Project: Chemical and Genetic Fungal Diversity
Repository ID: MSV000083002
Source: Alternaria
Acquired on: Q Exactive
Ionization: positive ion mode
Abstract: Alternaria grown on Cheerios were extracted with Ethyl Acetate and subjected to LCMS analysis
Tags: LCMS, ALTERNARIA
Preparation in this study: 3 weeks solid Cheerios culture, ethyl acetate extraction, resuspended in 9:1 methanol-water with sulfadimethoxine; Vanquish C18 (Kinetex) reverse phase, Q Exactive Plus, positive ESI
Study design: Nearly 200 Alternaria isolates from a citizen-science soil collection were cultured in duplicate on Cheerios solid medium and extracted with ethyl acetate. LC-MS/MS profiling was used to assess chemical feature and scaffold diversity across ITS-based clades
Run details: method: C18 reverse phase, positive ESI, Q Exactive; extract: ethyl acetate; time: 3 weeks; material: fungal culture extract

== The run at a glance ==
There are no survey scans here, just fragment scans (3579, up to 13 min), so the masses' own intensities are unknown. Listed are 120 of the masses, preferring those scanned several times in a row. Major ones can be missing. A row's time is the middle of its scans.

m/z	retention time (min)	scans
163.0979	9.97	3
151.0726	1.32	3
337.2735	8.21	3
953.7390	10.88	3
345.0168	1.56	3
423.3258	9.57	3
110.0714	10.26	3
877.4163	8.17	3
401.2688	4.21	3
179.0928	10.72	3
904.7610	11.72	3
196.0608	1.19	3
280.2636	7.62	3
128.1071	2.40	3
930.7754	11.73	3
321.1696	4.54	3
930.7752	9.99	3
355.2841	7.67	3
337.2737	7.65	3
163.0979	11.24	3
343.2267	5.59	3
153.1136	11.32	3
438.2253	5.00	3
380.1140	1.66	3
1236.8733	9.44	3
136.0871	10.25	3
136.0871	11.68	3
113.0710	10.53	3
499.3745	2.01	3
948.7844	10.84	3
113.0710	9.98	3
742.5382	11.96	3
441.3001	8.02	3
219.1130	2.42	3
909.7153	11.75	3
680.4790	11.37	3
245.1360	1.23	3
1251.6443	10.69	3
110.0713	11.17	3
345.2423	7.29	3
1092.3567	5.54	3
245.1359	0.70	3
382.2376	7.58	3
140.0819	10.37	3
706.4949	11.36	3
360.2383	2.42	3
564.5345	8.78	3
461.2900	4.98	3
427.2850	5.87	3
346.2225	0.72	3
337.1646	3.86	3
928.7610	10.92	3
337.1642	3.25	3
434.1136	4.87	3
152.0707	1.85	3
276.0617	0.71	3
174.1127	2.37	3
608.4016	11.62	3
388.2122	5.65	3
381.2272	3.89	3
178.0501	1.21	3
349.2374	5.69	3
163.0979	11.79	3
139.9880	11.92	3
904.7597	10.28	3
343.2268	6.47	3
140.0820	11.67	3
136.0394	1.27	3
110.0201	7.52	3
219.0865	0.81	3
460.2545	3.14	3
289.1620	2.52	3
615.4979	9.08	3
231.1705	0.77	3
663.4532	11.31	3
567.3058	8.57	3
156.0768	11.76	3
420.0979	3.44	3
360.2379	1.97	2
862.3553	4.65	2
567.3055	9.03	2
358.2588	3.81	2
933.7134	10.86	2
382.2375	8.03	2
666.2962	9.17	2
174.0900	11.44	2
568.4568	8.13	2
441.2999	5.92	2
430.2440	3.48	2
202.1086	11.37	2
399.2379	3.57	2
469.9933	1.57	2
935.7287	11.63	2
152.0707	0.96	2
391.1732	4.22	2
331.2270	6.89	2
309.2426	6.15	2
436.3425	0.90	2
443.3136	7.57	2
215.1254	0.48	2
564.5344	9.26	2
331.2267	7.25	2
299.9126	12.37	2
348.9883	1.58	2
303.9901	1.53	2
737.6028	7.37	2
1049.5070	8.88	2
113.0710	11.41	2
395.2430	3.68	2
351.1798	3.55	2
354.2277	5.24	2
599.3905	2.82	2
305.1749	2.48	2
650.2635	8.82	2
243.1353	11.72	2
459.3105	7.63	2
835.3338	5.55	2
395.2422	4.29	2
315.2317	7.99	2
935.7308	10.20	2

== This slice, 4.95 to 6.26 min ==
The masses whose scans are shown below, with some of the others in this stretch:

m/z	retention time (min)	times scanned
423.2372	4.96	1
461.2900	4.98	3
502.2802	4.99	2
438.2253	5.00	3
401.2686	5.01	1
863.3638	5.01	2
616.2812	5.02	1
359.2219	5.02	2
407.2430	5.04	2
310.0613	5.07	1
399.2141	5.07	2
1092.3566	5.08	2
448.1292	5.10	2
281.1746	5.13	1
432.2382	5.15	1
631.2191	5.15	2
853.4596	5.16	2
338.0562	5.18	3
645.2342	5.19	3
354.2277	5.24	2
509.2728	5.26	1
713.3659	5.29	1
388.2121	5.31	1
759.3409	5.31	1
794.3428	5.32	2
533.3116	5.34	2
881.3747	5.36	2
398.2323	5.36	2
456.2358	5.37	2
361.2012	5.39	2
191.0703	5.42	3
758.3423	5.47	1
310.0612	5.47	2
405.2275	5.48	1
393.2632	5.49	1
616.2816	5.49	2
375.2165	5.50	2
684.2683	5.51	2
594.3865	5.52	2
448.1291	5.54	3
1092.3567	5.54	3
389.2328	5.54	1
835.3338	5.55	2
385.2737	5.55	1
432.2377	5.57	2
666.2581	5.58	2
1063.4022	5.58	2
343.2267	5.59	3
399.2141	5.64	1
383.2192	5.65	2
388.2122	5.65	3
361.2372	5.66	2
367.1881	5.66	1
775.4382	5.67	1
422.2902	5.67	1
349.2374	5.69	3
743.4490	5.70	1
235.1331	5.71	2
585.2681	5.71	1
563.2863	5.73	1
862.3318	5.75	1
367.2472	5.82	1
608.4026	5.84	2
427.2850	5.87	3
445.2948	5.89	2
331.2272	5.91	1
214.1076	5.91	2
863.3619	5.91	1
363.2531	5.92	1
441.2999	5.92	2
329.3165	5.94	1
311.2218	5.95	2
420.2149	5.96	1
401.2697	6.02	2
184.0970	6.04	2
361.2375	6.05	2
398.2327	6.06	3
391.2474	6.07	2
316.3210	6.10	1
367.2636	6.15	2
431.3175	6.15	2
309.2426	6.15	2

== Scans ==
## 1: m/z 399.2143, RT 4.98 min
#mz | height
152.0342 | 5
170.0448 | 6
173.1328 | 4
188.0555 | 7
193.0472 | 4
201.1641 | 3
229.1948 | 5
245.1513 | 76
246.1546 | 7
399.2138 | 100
C22H32NaO5+; most likely C22H32O5 as [M+Na]+. No structure assigned. Confidence 0.76.
Peak assignments:
399.2138 C22H32NaO5+ precursor
245.1513 C14H22NaO2+
229.1948 C17H25+
201.1641 C15H21+
193.0472 C8H10NaO4+
173.1328 C13H17+

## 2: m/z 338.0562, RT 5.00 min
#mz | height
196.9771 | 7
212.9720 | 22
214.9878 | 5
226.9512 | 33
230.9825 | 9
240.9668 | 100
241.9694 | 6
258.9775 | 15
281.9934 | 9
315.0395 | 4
Reads as inorganic or metal-containing ion. Confidence 0.80.

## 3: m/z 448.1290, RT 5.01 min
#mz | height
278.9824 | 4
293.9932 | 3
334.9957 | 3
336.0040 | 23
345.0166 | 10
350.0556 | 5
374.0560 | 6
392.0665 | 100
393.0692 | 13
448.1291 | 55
Reads as metal adduct ion. Confidence 0.50.

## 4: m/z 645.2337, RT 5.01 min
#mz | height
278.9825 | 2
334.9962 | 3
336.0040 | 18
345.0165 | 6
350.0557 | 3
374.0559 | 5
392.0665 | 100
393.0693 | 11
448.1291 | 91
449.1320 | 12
Tentative composition C33H39O13+. What was isolated is the M+2 isotope of that ion.

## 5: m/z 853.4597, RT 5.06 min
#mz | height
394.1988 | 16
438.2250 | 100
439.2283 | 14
Tentative composition C48H66N2NaO10+. This ion alone may not settle the call. Confidence 0.82.
Peak assignments:
438.2250 C24H33NNaO5+
394.1988 C22H29NNaO4+

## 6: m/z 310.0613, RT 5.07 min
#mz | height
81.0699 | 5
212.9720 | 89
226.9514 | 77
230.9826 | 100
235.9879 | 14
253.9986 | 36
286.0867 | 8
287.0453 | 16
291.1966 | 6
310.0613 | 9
Reads as inorganic or metal-containing ion. Confidence 0.80.

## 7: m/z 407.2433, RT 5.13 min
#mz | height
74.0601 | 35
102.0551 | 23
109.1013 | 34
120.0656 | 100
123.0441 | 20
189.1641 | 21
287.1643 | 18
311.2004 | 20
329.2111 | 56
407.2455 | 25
C23H35O6+; most likely C23H34O6 as [M+H]+. No structure assigned. Confidence 0.96.
Peak assignments:
407.2455 C23H35O6+ precursor
329.2111 C21H29O3+ (C2H6O3 lost)
311.2004 C21H27O2+
287.1643 C18H23O3+
189.1641 C14H21+
123.0441 C7H7O2+
109.1013 C8H13+

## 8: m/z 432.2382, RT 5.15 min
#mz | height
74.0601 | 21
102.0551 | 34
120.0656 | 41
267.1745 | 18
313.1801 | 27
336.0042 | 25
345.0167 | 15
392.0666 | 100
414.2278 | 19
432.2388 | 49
Tentative composition C24H34NO6+. Confidence 0.77.
Peak assignments:
432.2388 C24H34NO6+ precursor
414.2278 C24H32NO5+ (H2O lost)
313.1801 C20H25O3+
267.1745 C19H23O+
120.0656 C4H10NO3+
102.0551 C4H8NO2+
74.0601 C3H8NO+

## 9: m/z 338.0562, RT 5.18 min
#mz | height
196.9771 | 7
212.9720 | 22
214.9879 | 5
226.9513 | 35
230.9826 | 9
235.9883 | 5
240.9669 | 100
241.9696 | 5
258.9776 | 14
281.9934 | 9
Reads as inorganic or metal-containing ion. Confidence 0.80.

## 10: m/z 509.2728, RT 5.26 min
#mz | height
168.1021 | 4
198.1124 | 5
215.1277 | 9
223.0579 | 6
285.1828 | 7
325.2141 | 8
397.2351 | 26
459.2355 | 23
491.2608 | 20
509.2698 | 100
C25H42NaO9+; most likely C25H42O9 as [M+Na]+. No structure assigned. Confidence 0.96.
Peak assignments:
509.2698 C25H42NaO9+ precursor
491.2608 C25H40NaO8+ (H2O lost)
325.2141 C20H30NaO2+
285.1828 C17H26NaO2+
223.0579 C9H12NaO5+
215.1277 C11H19O4+

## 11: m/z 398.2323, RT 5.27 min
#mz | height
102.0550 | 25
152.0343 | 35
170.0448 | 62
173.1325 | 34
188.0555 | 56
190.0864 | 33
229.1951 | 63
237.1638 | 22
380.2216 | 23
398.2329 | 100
C24H32NO4+; most likely C24H31NO4 as [M+H]+. No structure assigned. Confidence 0.89. Class: Pyrrolines.
Possible structures for C24H31NO4 [M+H]+ (probability):
Altercrasin E, CC=CC1C=C2C=CC3CC(C)CCC3C2(C)C(=O)C12C(=O)NC(C(C)O)C2=O (0.15)
CC=CC=CC1C=CC2CC(C)C=CC2C1(C)C(O)=C1C(=O)NC(C(C)O)C1=O (in silico) (0.10)
none of these (0.75)
Peak assignments:
398.2329 C24H32NO4+ precursor
380.2216 C24H30NO3+ (H2O lost)
237.1638 C18H21+
229.1951 C17H25+
190.0864 C11H12NO2+
173.1325 C13H17+
170.0448 C7H8NO4+
152.0343 C7H6NO3+
102.0550 C4H8NO2+

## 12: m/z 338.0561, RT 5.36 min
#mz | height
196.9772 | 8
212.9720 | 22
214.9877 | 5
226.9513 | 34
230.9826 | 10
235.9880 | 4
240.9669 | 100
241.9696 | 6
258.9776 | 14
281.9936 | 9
Reads as inorganic or metal-containing ion. Confidence 0.80.

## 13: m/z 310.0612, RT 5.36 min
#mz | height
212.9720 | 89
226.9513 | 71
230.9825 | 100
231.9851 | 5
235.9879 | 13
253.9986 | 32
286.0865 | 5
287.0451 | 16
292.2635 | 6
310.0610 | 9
Reads as inorganic or metal-containing ion. Confidence 0.80.

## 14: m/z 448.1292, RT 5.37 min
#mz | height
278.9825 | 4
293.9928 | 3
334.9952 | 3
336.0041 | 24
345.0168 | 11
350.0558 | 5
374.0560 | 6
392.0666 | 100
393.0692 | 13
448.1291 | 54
Reads as metal adduct ion. Confidence 0.50.

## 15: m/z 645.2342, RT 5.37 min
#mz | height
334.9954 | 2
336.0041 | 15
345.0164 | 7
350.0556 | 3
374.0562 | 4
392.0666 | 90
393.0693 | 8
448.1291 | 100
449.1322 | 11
Tentative composition C33H39O13+. What was isolated is the M+2 isotope of that ion.

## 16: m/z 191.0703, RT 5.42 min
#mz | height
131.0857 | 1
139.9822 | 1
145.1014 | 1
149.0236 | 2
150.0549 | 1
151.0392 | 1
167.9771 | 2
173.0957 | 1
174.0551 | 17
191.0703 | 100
Ion formula C11H11O3+; adduct and structure open. A better scan would help confirm this.

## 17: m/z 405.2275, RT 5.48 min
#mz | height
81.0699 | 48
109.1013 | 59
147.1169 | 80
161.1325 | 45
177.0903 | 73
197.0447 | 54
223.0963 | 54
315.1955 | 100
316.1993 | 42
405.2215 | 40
C23H33O6+; most likely C23H32O6 as [M+H]+. No structure assigned. Confidence 0.88.
Peak assignments:
315.1955 C20H27O3+ (C3H6O3 lost)
223.0963 C12H15O4+
197.0447 C9H9O5+
177.0903 C11H13O2+
161.1325 C12H17+
147.1169 C11H15+
109.1013 C8H13+
81.0699 C6H9+

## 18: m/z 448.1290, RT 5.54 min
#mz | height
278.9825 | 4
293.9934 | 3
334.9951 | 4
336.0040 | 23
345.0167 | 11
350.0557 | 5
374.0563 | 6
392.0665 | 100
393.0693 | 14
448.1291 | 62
Reads as metal adduct ion. Confidence 0.50.

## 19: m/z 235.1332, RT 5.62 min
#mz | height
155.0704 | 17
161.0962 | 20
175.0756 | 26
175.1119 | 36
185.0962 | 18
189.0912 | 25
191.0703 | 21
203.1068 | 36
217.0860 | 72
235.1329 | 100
Ion formula C14H19O3+; adduct and structure open. Confidence 0.98.
Possible structures for C14H18O3 [M+H]+ (probability):
COC12OC(=O)C=C1CCC1CCC2C=C1C (0.33)
COC1=CC2(C)CC3(C)CCCC3(C1=O)C2=O (0.08)
COC(=O)C1=CCCC2CC(C(C)=O)=CC12C (0.04)
none of these (0.55)
Peak assignments:
235.1329 C14H19O3+ precursor
203.1068 C13H15O2+ (CH4O lost)
191.0703 C11H11O3+ (C3H8 lost)
189.0912 C12H13O2+ (C2H6O lost)
185.0962 C13H13O+
175.1119 C12H15O+ (C2H4O2 lost)
175.0756 C11H11O2+ (C3H8O lost)
161.0962 C11H13O+ (C3H6O2 lost)
155.0704 C8H11O3+ (C6H8 lost)

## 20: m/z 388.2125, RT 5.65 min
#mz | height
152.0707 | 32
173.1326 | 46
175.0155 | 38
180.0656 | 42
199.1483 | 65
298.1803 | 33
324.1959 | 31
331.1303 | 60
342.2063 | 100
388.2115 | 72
C22H30NO5+; most likely C22H29NO5 as [M+H]+. No structure assigned. Confidence 0.80.
Peak assignments:
388.2115 C22H30NO5+ precursor
342.2063 C21H28NO3+ (CH2O2 lost)
324.1959 C21H26NO2+ (CH2O2 + H2O lost)
298.1803 C19H24NO2+ (C3H6O3 lost)
199.1483 C15H19+
180.0656 C9H10NO3+
173.1326 C13H17+
152.0707 C8H10NO2+

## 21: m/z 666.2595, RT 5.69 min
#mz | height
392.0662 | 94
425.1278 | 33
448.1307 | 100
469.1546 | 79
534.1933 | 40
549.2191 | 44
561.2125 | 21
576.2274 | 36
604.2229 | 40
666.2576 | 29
Unassigned.

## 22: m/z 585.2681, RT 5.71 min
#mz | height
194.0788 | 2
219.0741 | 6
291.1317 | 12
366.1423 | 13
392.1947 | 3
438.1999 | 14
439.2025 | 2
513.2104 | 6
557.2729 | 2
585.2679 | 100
C31H38N4NaO6+; most likely C31H38N4O6 as [M+Na]+. No structure assigned. Confidence 0.98.
Peak assignments:
585.2679 C31H38N4NaO6+ precursor
557.2729 C30H38N4NaO5+ (CO lost)
513.2104 C27H30N4NaO5+ (C4H8O lost)
438.1999 C22H29N3NaO5+
392.1947 C21H27N3NaO3+
366.1423 C18H21N3NaO4+
291.1317 C13H20N2NaO4+
219.0741 C9H12N2NaO3+
194.0788 C8H13NNaO3+

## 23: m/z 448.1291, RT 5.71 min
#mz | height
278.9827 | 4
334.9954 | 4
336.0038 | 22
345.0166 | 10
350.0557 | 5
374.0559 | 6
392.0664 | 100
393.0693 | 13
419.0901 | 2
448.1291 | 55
Reads as metal adduct ion. Confidence 0.50.

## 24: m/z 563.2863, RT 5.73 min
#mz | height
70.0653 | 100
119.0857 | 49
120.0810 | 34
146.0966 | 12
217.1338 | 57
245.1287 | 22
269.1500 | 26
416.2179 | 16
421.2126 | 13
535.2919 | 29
Comes out with scan 22, and together they fit one molecule, C31H38N4O6, as [M+Na]+ there and [M+H]+ here. That would make the ion C31H39N4O6+.
Possible structures for C31H38N4O6 [M+H]+ (probability):
CC1NC(=O)C(C(C)C)OC(=O)C(Cc2ccccc2)NC(=O)C(Cc2ccccc2)NC(=O)C2CCCN2C1=O (in silico) (0.21)
COC(=O)CCCCC1NC(=O)C2CCCN2C(=O)C(Cc2ccccc2)NC(=O)C(Cc2ccccc2)NC1=O (0.03)
none of these (0.76)
Peak assignments:
535.2919 C30H39N4O5+ (CO lost)
421.2126 C25H29N2O4+
416.2179 C22H30N3O5+
269.1500 C13H21N2O4+
245.1287 C14H17N2O2+
217.1338 C13H17N2O+
146.0966 C10H12N+
120.0810 C8H10N+
119.0857 C9H11+
70.0653 C4H8N+

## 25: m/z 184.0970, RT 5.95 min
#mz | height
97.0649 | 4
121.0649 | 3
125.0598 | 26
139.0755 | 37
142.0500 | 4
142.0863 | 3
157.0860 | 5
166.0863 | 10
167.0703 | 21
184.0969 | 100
C9H14NO3+; most likely C9H13NO3 as [M+H]+. No structure assigned. Confidence 0.93.
Possible structures for C9H13NO3 [M+H]+ (probability):
3-Aipta, CC(=O)C1=C(O)C(C(C)C)NC1=O (0.15)
none of these (0.85)
Peak assignments:
184.0969 C9H14NO3+ precursor
167.0703 C9H11O3+ (NH3 lost)
166.0863 C9H12NO2+ (H2O lost)
157.0860 C8H13O3+ (HCN lost)
142.0863 C7H12NO2+ (C2H2O lost)
142.0500 C6H8NO3+ (C3H6 lost)
139.0755 C8H11O2+ (CH3NO lost)
125.0598 C7H9O2+ (C2H5NO lost)
121.0649 C8H9O+ (CH5NO2 lost)
97.0649 C6H9O+ (C3H5NO2 lost)

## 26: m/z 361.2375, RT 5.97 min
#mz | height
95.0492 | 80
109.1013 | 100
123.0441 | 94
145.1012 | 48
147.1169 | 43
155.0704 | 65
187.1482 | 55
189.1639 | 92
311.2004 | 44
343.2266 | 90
Ion formula C22H33O4+; adduct and structure open. Confidence 1.00. Class: Prenol lipids.
Peak assignments:
343.2266 C22H31O3+ (H2O lost)
311.2004 C21H27O2+
189.1639 C14H21+
187.1482 C14H19+
155.0704 C8H11O3+
147.1169 C11H15+
145.1012 C11H13+
123.0441 C7H7O2+
109.1013 C8H13+
95.0492 C6H7O+

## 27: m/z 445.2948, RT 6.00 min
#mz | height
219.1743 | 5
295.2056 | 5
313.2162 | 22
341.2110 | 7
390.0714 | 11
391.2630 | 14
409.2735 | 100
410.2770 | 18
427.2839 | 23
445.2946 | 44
Ion formula C27H41O5+; adduct and structure open. Confidence 1.00.
Peak assignments:
445.2946 C27H41O5+ precursor
427.2839 C27H39O4+ (H2O lost)
409.2735 C27H37O3+ (2 H2O lost)
391.2630 C27H35O2+ (3 H2O lost)
341.2110 C22H29O3+
313.2162 C21H29O2+
295.2056 C21H27O+
219.1743 C15H23O+

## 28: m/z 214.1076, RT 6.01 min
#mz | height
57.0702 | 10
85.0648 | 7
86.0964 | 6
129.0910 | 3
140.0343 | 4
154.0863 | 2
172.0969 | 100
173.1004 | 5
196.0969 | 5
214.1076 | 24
Ion formula C10H16NO4+; adduct and structure open. Confidence 1.00.
Peak assignments:
214.1076 C10H16NO4+ precursor
196.0969 C10H14NO3+ (H2O lost)
172.0969 C8H14NO3+ (C2H2O lost)
86.0964 C5H12N+
85.0648 C5H9O+
57.0702 C4H9+

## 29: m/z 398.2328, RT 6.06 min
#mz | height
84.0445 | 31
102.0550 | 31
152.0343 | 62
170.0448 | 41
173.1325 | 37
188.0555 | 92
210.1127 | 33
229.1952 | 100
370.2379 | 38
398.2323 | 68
C24H32NO4+; most likely C24H31NO4 as [M+H]+. No structure assigned. Confidence 0.90. Class: Pyrrolines.
Possible structures for C24H31NO4 [M+H]+ (probability):
Altercrasin E, CC=CC1C=C2C=CC3CC(C)CCC3C2(C)C(=O)C12C(=O)NC(C(C)O)C2=O (0.15)
CC=CC=CC1C=CC2CC(C)C=CC2C1(C)C(O)=C1C(=O)NC(C(C)O)C1=O (in silico) (0.10)
none of these (0.75)
Peak assignments:
398.2323 C24H32NO4+ precursor
370.2379 C23H32NO3+ (CO lost)
229.1952 C17H25+
210.1127 C11H16NO3+
173.1325 C13H17+
170.0448 C7H8NO4+
152.0343 C7H6NO3+
102.0550 C4H8NO2+
84.0445 C4H6NO+

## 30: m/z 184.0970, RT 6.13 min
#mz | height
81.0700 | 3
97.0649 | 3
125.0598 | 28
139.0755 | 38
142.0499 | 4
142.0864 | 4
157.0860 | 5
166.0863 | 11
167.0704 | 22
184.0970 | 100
C9H14NO3+; most likely C9H13NO3 as [M+H]+. No structure assigned. Confidence 0.93.
Possible structures for C9H13NO3 [M+H]+ (probability):
3-Aipta, CC(=O)C1=C(O)C(C(C)C)NC1=O (0.15)
none of these (0.85)
Peak assignments:
184.0970 C9H14NO3+ precursor
167.0704 C9H11O3+ (NH3 lost)
166.0863 C9H12NO2+ (H2O lost)
157.0860 C8H13O3+ (HCN lost)
142.0864 C7H12NO2+ (C2H2O lost)
142.0499 C6H8NO3+ (C3H6 lost)
139.0755 C8H11O2+ (CH3NO lost)
125.0598 C7H9O2+ (C2H5NO lost)
97.0649 C6H9O+ (C3H5NO2 lost)
81.0700 C6H9+

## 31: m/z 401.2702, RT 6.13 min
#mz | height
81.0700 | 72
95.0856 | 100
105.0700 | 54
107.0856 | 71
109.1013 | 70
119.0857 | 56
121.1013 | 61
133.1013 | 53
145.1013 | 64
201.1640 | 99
Ion formula C25H37O4+; adduct and structure open. Confidence 1.00.
Peak assignments:
201.1640 C15H21+
145.1013 C11H13+
133.1013 C10H13+
121.1013 C9H13+
119.0857 C9H11+
109.1013 C8H13+
107.0856 C8H11+
105.0700 C8H9+
95.0856 C7H11+
81.0700 C6H9+

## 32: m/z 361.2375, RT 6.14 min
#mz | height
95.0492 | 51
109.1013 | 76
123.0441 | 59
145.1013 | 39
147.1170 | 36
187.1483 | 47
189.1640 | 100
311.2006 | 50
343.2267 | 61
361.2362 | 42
Ion formula C22H33O4+; adduct and structure open. Confidence 1.00. Class: Prenol lipids.
Peak assignments:
361.2362 C22H33O4+ precursor
343.2267 C22H31O3+ (H2O lost)
311.2006 C21H27O2+
189.1640 C14H21+
187.1483 C14H19+
147.1170 C11H15+
145.1013 C11H13+
123.0441 C7H7O2+
109.1013 C8H13+
95.0492 C6H7O+

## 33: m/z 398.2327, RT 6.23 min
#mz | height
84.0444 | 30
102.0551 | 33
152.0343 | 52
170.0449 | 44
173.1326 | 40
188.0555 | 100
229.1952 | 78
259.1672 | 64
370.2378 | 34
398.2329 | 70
C24H32NO4+; most likely C24H31NO4 as [M+H]+. No structure assigned. Confidence 0.90. Class: Pyrrolines.
Possible structures for C24H31NO4 [M+H]+ (probability):
Altercrasin E, CC=CC1C=C2C=CC3CC(C)CCC3C2(C)C(=O)C12C(=O)NC(C(C)O)C2=O (0.15)
CC=CC=CC1C=CC2CC(C)C=CC2C1(C)C(O)=C1C(=O)NC(C(C)O)C1=O (in silico) (0.10)
none of these (0.75)
Peak assignments:
398.2329 C24H32NO4+ precursor
370.2378 C23H32NO3+ (CO lost)
229.1952 C17H25+
173.1326 C13H17+
170.0449 C7H8NO4+
152.0343 C7H6NO3+
102.0551 C4H8NO2+
84.0444 C4H6NO+

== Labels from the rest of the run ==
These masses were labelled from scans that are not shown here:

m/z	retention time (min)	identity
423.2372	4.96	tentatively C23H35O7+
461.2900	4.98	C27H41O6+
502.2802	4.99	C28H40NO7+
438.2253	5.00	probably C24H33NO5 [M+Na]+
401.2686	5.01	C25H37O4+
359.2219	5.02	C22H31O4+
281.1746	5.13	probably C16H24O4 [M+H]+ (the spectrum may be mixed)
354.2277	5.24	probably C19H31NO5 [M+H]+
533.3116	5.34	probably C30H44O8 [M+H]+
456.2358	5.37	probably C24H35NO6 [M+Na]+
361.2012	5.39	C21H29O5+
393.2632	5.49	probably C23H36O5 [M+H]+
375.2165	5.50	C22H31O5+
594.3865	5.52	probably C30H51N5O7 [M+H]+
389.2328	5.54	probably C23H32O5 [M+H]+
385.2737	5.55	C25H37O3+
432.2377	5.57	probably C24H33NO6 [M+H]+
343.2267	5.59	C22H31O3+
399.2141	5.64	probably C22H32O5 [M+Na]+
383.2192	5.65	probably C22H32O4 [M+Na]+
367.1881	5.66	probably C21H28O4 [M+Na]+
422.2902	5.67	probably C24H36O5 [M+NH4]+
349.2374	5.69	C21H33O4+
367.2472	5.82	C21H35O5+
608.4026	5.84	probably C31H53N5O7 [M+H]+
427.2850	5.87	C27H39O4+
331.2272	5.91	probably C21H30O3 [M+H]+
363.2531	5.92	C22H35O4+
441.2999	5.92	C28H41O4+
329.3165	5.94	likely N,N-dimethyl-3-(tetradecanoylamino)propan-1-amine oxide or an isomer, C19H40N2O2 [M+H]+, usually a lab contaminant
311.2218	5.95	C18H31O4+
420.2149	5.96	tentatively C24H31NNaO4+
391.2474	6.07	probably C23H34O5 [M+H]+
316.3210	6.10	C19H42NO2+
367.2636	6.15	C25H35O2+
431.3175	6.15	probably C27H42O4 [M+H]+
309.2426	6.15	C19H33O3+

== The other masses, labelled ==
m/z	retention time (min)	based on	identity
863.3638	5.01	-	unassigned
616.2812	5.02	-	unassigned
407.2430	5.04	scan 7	probably C23H34O6 [M+H]+
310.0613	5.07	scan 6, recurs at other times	probably an inorganic or metal-containing ion (perhaps background, or a peak's tail)
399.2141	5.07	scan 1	probably C22H32O5 [M+Na]+
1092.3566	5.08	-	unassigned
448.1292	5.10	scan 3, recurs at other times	probably a metal adduct ion (perhaps background, or a peak's tail)
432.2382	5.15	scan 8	tentatively C24H34NO6+
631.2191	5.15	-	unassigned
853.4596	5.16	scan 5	tentatively C48H66N2NaO10+
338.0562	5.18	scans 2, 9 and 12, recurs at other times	probably an inorganic or metal-containing ion (perhaps background, or a peak's tail)
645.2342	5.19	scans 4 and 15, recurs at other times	perhaps an isotope peak of C33H39O13+ (perhaps background, or a peak's tail)
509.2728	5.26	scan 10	probably C25H42O9 [M+Na]+
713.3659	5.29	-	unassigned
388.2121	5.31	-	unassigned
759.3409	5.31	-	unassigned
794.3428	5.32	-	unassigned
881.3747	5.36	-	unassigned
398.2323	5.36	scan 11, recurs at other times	probably C24H31NO4 [M+H]+ (perhaps background, or a peak's tail)
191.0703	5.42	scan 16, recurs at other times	probably C11H11O3+ (perhaps background, or a peak's tail)
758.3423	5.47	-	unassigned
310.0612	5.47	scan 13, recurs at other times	probably an inorganic or metal-containing ion (perhaps background, or a peak's tail)
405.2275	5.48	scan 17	probably C23H32O6 [M+H]+
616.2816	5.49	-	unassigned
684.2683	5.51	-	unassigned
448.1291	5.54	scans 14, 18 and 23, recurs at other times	probably a metal adduct ion (perhaps background, or a peak's tail)
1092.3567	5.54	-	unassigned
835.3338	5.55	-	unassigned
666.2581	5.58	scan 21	unassigned
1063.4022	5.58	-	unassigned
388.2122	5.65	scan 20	probably C22H29NO5 [M+H]+
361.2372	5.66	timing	probably [M+H]+ of the molecule that gives 383.2192 (C22H32O4)
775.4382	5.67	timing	probably [2M+Na]+ of the molecule that gives 399.2141 (C22H32O5)
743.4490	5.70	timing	probably [2M+Na]+ of the molecule that gives 383.2192 (C22H32O4)
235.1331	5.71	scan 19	C14H19O3+
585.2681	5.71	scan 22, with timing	probably [M+Na]+ of the molecule that gives 563.2863 (C31H38N4O6)
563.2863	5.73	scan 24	probably C31H38N4O6 [M+H]+
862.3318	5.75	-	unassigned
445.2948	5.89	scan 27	C27H41O5+
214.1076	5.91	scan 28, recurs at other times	C10H16NO4+ (perhaps background, or a peak's tail)
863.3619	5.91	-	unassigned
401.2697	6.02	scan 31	C25H37O4+
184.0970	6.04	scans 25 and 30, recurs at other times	probably C9H13NO3 [M+H]+ (perhaps background, or a peak's tail)
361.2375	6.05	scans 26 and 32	C22H33O4+
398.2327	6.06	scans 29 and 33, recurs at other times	probably C24H31NO4 [M+H]+ (perhaps background, or a peak's tail)

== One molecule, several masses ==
- At 5.64 min, 2 masses probably come from one molecule, C22H32O5: 399.2141 [M+Na]+ and 775.4382 [2M+Na]+.
- At 5.65 min, 3 masses probably come from one molecule, C22H32O4: 383.2192 [M+Na]+, 361.2372 [M+H]+ and 743.4490 [2M+Na]+.
- At 5.73 min, 2 masses probably come from one molecule, C31H38N4O6: 563.2863 [M+H]+ and 585.2681 [M+Na]+.